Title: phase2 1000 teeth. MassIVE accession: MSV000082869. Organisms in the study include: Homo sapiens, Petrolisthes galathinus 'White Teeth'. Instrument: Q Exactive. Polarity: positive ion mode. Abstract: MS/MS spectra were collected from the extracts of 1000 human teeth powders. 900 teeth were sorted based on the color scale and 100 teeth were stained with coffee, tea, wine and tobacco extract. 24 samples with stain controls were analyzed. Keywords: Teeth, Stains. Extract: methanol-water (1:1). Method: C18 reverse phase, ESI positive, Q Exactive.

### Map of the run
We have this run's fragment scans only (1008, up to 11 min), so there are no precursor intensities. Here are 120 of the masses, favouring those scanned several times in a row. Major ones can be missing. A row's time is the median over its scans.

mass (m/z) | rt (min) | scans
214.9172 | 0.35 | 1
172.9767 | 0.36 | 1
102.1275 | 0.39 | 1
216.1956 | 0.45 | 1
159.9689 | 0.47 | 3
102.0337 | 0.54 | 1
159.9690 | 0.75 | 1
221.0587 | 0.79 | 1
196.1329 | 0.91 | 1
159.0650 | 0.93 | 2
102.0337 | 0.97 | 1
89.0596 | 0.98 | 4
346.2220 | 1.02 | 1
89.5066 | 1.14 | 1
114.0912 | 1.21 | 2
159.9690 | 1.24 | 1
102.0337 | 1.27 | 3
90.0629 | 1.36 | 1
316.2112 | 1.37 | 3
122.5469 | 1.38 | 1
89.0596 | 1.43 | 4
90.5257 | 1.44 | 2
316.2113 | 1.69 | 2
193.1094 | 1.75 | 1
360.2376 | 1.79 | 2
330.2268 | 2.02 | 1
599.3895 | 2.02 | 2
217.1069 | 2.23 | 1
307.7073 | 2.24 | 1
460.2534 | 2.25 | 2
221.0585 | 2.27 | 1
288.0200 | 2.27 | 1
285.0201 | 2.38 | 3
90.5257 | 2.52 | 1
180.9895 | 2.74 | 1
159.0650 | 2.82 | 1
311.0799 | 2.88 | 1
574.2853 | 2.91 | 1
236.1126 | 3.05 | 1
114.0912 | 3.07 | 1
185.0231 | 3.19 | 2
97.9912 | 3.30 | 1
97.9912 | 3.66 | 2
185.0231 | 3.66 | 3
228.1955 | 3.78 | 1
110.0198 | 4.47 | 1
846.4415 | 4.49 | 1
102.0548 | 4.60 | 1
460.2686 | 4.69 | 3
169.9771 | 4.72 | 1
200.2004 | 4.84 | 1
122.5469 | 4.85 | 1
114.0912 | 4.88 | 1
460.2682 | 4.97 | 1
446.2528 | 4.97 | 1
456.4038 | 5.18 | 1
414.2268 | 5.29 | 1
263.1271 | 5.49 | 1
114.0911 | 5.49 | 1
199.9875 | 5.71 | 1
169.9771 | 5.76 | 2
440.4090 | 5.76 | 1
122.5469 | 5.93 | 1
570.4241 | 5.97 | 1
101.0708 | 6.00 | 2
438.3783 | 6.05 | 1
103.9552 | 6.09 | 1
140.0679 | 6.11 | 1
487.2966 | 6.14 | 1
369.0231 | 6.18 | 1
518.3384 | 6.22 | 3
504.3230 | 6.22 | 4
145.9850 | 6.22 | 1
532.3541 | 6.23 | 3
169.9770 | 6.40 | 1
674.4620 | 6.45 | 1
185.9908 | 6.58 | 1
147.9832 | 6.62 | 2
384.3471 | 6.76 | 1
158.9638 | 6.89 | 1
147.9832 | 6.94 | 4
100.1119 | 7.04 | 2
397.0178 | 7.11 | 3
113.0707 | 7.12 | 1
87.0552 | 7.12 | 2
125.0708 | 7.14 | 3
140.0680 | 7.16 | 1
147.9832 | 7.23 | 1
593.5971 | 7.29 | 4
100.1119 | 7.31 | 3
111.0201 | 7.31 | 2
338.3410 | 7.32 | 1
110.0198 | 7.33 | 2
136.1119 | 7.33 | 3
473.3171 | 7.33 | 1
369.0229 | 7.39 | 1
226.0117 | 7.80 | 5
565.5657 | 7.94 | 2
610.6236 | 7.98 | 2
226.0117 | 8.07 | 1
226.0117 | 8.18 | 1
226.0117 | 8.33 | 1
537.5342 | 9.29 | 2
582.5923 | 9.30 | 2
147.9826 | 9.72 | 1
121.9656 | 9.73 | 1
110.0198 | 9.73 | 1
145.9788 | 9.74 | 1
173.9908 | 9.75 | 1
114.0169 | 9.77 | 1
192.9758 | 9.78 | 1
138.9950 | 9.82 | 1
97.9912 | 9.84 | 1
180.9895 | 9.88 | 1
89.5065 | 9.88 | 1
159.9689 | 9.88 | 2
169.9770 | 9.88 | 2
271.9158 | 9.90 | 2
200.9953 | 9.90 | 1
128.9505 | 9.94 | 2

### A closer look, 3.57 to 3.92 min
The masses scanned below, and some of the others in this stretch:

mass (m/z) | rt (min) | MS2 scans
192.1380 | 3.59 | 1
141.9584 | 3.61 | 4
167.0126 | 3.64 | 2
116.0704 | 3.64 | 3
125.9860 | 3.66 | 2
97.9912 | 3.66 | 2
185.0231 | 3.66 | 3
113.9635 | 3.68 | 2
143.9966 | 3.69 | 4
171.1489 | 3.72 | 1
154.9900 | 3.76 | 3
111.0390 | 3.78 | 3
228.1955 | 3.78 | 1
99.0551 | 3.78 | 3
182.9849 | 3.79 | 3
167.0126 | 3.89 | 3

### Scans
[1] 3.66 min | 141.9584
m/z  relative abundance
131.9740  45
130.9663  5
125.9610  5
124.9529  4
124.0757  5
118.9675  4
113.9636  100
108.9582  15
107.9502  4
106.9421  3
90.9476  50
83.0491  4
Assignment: Probably not a sample metabolite as such: iron adduct ion, FeC3H4NO2+.

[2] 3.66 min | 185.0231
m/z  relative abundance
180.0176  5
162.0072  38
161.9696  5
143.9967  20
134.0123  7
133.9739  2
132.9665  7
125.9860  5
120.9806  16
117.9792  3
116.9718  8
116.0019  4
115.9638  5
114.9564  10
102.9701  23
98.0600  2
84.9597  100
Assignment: Probably not a sample metabolite as such: calcium adduct ion, CaC5H9N2O3+.

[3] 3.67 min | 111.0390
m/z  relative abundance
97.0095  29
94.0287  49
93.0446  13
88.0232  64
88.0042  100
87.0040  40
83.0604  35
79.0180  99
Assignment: Not annotated.

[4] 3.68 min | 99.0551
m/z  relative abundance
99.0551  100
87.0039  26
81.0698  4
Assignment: Tentative composition C4H7N2O+. A better scan would help confirm this.

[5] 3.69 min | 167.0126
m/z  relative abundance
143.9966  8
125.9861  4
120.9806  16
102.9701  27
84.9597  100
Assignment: Reads as inorganic or metal-containing ion.

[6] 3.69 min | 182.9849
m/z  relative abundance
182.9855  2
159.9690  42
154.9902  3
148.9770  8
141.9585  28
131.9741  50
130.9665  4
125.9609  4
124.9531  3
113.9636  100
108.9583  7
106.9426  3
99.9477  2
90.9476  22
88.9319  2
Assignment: Reads as inorganic or metal-containing ion.

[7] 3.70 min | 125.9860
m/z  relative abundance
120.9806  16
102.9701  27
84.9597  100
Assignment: Probably not a sample metabolite as such: calcium adduct ion, CaC3H4NO2+.

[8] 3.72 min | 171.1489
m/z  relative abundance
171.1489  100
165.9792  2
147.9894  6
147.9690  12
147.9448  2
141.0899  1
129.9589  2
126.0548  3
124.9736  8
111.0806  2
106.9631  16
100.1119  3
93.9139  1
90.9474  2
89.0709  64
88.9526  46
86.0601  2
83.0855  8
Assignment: Ion C9H19N2O+, likely [M+H]+ of C9H18N2O; structure open.

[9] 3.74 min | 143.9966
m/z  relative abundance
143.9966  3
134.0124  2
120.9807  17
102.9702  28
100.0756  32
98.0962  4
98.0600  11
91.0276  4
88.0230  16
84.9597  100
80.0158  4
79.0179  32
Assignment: Probably not a sample metabolite as such: calcium adduct ion, CaC3H6NO3+.

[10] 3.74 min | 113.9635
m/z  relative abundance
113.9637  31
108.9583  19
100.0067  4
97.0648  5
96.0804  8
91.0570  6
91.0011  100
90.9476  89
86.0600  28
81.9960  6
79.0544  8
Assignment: No annotation.

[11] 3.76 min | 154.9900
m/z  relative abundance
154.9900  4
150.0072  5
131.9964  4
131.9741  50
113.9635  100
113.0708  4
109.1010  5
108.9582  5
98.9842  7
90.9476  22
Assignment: Reads as inorganic or metal-containing ion.

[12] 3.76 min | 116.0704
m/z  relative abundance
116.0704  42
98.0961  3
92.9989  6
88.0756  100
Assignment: Ion C5H10NO2+, likely [M+H]+ of C5H9NO2; structure open.
Assigned peaks: 116.0704 precursor | 88.0756 C4H10NO+ (CO lost)

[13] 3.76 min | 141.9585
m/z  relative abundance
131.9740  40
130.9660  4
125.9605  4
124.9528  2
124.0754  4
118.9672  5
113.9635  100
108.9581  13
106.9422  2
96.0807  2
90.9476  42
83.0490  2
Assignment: Probably not a sample metabolite as such: iron adduct ion, FeC3H4NO2+.

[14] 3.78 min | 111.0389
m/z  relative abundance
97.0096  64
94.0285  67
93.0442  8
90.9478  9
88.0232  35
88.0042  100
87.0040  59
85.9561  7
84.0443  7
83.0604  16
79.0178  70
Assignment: Unassigned.

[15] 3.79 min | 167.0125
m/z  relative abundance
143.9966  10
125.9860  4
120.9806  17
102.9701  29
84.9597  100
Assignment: Reads as inorganic or metal-containing ion.

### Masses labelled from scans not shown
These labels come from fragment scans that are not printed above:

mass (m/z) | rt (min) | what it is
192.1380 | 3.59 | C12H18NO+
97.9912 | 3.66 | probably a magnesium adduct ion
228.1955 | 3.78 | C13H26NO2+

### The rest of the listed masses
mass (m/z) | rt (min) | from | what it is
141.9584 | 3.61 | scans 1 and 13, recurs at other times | probably an iron adduct ion (perhaps background, or a peak's tail)
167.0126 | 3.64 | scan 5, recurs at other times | probably an inorganic or metal-containing ion (perhaps background, or a peak's tail)
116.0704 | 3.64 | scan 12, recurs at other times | probably C5H9NO2 [M+H]+ (perhaps background, or a peak's tail)
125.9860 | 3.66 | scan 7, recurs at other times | probably a calcium adduct ion (perhaps background, or a peak's tail)
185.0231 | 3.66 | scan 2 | probably a calcium adduct ion
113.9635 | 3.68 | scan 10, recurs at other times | no label (perhaps background, or a peak's tail)
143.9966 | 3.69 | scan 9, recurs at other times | probably a calcium adduct ion (perhaps background, or a peak's tail)
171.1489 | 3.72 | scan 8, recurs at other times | probably C9H18N2O [M+H]+ (perhaps background, or a peak's tail)
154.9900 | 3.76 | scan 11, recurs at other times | probably an inorganic or metal-containing ion (perhaps background, or a peak's tail)
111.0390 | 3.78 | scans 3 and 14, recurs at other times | no label (perhaps background, or a peak's tail)
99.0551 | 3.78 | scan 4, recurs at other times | tentatively C4H7N2O+ (perhaps background, or a peak's tail)
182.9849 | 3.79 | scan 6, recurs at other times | probably an inorganic or metal-containing ion (perhaps background, or a peak's tail)
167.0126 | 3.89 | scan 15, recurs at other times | probably an inorganic or metal-containing ion (perhaps background, or a peak's tail)